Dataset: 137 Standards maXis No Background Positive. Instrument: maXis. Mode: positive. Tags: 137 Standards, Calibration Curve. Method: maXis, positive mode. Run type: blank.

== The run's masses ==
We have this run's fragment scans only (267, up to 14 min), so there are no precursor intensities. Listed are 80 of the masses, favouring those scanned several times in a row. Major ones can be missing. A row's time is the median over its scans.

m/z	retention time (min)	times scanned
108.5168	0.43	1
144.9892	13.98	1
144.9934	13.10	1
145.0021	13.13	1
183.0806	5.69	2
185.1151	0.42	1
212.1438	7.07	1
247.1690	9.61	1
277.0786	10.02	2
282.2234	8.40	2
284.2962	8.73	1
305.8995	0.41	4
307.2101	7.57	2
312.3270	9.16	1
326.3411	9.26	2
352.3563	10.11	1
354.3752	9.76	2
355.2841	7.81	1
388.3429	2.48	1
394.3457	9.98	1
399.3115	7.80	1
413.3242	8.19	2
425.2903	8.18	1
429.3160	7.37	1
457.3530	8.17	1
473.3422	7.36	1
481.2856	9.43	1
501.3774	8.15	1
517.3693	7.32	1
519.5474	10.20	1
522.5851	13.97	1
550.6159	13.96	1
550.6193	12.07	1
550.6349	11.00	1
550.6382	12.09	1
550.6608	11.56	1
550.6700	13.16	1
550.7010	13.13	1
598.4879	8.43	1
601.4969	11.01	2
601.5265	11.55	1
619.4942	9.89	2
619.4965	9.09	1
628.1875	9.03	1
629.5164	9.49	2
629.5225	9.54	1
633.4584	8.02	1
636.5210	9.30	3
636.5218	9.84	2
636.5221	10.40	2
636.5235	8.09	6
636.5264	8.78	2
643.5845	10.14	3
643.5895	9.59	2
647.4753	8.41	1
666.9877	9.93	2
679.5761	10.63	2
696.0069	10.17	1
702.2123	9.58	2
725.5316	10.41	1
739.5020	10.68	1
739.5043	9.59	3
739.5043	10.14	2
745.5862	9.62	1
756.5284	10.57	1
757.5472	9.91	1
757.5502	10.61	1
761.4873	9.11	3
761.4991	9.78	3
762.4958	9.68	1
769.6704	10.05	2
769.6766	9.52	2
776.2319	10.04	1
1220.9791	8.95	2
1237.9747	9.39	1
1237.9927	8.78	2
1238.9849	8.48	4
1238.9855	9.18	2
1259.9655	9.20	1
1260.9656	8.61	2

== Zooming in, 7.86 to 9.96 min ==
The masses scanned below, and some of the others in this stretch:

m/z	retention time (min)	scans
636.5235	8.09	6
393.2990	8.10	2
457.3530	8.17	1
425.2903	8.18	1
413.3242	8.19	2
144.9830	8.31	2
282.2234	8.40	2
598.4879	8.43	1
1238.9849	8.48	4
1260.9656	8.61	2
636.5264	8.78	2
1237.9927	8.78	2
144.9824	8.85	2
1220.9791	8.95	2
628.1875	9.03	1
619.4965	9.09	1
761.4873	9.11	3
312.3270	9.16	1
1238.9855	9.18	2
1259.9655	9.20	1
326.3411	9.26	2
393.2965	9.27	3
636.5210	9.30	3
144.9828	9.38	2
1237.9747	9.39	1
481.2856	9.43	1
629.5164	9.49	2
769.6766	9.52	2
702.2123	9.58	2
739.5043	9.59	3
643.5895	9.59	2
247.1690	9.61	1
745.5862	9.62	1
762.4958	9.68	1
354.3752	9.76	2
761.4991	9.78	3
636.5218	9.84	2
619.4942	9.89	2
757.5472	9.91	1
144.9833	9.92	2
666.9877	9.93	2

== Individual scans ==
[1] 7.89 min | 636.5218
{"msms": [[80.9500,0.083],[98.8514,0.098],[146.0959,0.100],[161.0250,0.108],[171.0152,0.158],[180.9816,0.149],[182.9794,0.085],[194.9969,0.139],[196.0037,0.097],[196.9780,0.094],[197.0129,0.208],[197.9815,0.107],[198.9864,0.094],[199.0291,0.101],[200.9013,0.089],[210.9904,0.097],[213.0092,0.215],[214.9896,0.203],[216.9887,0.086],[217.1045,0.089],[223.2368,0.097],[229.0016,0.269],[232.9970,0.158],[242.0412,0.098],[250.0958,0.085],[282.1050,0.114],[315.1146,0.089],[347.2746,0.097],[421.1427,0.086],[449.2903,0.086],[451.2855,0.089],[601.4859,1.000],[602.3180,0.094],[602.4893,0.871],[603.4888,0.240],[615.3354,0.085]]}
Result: Precursor loses H2O + NH3 to 601.4859. By mass alone: 146.0959 C10H12N+. No confident formula. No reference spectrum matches.

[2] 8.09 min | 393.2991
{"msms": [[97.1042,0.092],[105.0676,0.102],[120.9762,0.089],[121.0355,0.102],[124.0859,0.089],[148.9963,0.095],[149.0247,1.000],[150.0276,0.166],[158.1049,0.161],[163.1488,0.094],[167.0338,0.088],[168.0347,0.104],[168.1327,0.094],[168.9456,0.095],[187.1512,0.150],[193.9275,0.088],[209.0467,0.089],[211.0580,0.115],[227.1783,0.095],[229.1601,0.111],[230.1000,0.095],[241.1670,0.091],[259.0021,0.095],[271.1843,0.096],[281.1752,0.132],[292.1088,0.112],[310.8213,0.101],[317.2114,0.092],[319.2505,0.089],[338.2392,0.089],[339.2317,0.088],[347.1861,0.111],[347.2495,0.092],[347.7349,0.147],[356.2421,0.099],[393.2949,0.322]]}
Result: Ion formula probably C24H41O4+. Much of the strong signal is not assigned to this ion.

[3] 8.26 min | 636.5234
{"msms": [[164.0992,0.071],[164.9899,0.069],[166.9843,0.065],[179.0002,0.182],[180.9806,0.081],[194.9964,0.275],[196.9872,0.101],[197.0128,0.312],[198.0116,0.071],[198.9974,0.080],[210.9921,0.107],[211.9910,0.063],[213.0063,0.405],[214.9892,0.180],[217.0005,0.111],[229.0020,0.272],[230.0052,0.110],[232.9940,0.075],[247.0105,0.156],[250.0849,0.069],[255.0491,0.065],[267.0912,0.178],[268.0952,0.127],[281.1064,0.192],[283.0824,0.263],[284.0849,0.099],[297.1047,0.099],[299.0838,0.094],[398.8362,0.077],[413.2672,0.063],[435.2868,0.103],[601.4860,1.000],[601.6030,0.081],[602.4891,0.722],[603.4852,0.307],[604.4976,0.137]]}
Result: Precursor loses CH4O to 604.4976, H2O + NH3 to 601.4860. No confident formula. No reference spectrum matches.

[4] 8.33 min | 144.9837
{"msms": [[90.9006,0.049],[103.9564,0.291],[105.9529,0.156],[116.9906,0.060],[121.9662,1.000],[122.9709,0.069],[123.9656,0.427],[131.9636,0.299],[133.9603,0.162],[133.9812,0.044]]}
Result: Reads as inorganic or metal-containing ion.

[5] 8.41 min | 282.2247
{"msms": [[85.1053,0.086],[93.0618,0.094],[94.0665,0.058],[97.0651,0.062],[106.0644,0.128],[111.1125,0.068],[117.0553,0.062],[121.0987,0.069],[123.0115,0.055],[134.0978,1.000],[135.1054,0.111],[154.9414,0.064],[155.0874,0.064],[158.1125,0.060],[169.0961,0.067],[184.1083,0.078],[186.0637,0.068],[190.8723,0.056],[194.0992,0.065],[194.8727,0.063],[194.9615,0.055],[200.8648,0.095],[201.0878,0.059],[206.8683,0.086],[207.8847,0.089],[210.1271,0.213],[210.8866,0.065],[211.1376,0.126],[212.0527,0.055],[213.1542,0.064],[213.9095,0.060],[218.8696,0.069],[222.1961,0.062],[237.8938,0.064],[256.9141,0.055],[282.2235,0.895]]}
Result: No confident formula. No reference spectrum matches.

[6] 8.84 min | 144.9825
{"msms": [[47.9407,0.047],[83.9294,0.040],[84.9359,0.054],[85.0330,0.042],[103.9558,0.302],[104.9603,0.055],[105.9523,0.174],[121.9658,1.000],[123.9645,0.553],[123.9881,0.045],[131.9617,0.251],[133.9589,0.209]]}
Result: Reads as inorganic or metal-containing ion.

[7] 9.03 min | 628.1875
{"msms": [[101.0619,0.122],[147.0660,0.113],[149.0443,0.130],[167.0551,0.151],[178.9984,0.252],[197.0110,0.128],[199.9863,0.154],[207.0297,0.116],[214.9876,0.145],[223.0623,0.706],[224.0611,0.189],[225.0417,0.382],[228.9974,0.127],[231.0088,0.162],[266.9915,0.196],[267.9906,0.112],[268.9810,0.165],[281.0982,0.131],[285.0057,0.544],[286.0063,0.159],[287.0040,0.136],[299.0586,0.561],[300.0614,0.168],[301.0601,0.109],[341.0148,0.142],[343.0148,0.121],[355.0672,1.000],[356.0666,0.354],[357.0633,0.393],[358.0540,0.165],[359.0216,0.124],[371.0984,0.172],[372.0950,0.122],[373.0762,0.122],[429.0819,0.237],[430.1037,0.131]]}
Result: No confident formula. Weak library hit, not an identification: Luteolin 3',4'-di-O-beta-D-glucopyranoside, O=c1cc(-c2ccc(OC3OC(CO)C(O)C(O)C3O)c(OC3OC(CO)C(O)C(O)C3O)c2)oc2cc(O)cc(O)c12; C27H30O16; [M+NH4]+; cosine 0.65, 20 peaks.

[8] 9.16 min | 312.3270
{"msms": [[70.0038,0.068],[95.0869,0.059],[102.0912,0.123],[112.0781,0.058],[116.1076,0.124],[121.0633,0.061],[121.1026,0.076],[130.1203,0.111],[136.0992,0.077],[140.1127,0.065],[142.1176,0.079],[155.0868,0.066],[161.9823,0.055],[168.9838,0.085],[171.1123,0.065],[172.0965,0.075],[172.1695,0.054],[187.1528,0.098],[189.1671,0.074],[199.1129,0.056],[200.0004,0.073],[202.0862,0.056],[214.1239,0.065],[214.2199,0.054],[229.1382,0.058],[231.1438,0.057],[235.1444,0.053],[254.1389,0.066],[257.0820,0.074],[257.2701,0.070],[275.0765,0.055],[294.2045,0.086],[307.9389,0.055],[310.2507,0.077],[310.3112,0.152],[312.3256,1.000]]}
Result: Ion formula probably C20H42NO+. A better scan would help confirm this.

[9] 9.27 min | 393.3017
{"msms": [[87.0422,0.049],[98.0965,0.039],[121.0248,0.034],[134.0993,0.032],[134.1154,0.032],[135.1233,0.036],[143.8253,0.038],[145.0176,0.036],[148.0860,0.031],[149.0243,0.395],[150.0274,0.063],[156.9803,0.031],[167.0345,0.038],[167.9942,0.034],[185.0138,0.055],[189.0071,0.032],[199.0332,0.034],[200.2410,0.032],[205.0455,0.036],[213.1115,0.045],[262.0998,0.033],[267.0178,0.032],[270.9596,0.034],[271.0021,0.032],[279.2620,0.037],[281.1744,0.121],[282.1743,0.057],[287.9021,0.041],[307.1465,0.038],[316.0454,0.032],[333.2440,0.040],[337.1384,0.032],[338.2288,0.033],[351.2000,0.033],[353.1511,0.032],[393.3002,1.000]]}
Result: By mass alone: 148.0860 C8H10N3+, 98.0965 C6H12N+. No confident formula. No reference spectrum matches.

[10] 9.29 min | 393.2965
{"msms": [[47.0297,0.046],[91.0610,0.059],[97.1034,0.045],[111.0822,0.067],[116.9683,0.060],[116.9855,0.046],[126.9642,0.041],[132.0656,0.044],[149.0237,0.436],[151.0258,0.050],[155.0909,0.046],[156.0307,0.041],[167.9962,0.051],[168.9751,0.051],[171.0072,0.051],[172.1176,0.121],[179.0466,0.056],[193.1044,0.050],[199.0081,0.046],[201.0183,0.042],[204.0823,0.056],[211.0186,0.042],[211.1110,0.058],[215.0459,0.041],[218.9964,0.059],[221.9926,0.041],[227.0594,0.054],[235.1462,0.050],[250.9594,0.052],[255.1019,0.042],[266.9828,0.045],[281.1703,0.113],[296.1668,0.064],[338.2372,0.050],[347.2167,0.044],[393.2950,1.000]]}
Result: Ion formula probably C22H42NaO4+. This spectrum alone may not be enough to confirm it.

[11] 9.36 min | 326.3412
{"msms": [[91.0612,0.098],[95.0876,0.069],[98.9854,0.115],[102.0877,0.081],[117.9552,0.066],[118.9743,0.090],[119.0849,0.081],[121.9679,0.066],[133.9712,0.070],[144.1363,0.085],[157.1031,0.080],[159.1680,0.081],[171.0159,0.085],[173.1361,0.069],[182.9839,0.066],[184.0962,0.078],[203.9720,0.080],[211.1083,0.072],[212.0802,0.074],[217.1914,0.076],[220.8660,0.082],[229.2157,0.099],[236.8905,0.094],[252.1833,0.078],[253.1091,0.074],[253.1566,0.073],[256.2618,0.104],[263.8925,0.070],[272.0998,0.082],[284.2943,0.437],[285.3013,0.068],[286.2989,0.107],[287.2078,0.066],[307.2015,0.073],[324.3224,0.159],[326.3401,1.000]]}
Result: Ion formula probably C21H44NO+.

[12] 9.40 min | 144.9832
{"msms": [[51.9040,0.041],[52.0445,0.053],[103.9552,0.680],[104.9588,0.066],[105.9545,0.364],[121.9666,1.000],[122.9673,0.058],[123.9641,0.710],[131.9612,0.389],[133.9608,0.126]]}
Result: Reads as inorganic or metal-containing ion.

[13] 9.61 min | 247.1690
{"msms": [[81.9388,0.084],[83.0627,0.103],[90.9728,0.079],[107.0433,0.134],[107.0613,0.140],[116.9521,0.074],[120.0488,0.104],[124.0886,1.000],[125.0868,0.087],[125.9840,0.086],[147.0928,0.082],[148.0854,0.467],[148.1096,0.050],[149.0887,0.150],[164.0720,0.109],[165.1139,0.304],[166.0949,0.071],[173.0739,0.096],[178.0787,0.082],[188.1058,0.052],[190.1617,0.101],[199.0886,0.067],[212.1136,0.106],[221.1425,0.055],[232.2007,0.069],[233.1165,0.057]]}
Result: Ion formula C16H23O2+; adduct and structure open. Much of the strong signal is not assigned to this ion.

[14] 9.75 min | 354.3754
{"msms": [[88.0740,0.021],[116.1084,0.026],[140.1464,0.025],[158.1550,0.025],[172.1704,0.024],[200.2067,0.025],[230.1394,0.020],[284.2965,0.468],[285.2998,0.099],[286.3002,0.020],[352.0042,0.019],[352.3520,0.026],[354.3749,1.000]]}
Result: Ion formula C23H48NO+; adduct and structure open. A better scan would help confirm this.

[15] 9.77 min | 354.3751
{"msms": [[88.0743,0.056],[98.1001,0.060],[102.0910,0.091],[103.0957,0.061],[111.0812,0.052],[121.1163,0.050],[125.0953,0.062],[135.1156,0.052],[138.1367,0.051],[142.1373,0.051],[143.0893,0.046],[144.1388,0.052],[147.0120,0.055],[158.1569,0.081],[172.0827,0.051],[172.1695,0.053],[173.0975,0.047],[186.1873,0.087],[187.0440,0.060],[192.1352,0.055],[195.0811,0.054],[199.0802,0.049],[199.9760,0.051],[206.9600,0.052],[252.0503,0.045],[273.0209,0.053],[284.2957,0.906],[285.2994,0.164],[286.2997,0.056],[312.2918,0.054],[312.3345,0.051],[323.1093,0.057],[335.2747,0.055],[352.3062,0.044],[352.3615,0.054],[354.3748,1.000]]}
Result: Likely formula C23H47NO ([M+H]+, ion C23H48NO+). A better scan would help confirm this.
Fragment ions: 354.3748 precursor; 284.2957 C18H38NO+ loss of C5H10; 172.1695 C10H22NO+ loss of C13H26; 144.1388 C8H18NO+; 135.1156 C10H15+; 125.0953 C8H13O+; 111.0812 C7H11O+; 102.0910 C5H12NO+
Candidates for C23H47NO [M+H]+, with the chance of each: amylamine-C18:0, CCCCCCCCCCCCCCCCCC(=O)NCCCCC, p=0.06; N-(3-methylbutyl)octadecanamide, CCCCCCCCCCCCCCCCCC(=O)NCCC(C)C, p=0.05; not listed, p=0.89

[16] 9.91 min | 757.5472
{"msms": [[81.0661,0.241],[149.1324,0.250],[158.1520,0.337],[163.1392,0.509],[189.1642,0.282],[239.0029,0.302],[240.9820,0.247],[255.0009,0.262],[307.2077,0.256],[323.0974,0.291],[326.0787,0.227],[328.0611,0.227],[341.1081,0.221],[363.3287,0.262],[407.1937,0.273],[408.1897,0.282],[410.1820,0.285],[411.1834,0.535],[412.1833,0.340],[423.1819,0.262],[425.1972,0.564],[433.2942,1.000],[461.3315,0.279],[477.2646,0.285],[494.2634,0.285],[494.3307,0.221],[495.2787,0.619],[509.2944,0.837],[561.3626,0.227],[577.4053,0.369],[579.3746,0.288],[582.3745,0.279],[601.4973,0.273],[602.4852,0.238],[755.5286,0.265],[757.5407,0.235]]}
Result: By mass alone: 149.1324 C11H17+. No confident formula. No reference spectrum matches.

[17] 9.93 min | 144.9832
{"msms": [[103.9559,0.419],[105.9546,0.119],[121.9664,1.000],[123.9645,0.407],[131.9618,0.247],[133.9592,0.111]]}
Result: Reads as inorganic or metal-containing ion.

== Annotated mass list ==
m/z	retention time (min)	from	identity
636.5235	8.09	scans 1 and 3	no label
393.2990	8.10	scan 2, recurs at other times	tentatively C24H41O4+ (the spectrum may be mixed) (perhaps background, or a peak's tail)
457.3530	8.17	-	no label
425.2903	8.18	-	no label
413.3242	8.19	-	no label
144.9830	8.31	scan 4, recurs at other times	probably an inorganic or metal-containing ion (perhaps background, or a peak's tail)
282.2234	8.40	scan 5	no label
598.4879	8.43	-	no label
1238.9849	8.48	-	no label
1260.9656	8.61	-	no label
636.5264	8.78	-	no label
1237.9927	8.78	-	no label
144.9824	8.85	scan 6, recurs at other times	probably an inorganic or metal-containing ion (perhaps background, or a peak's tail)
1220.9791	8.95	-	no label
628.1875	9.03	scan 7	no label
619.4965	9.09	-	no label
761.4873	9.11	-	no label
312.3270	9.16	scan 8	tentatively C20H42NO+
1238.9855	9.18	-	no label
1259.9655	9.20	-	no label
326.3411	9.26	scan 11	tentatively C21H44NO+
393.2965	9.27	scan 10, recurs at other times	tentatively C22H42NaO4+ (perhaps background, or a peak's tail)
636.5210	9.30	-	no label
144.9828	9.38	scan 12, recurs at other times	probably an inorganic or metal-containing ion (perhaps background, or a peak's tail)
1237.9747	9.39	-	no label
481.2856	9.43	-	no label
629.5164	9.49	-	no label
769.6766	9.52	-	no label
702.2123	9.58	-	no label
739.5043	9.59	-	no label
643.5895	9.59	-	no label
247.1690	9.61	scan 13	probably C16H23O2+ (the spectrum may be mixed)
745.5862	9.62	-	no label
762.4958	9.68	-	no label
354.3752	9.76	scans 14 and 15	probably C23H47NO [M+H]+
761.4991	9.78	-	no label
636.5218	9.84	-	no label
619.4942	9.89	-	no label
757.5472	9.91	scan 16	no label
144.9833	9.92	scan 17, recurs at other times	probably an inorganic or metal-containing ion (perhaps background, or a peak's tail)
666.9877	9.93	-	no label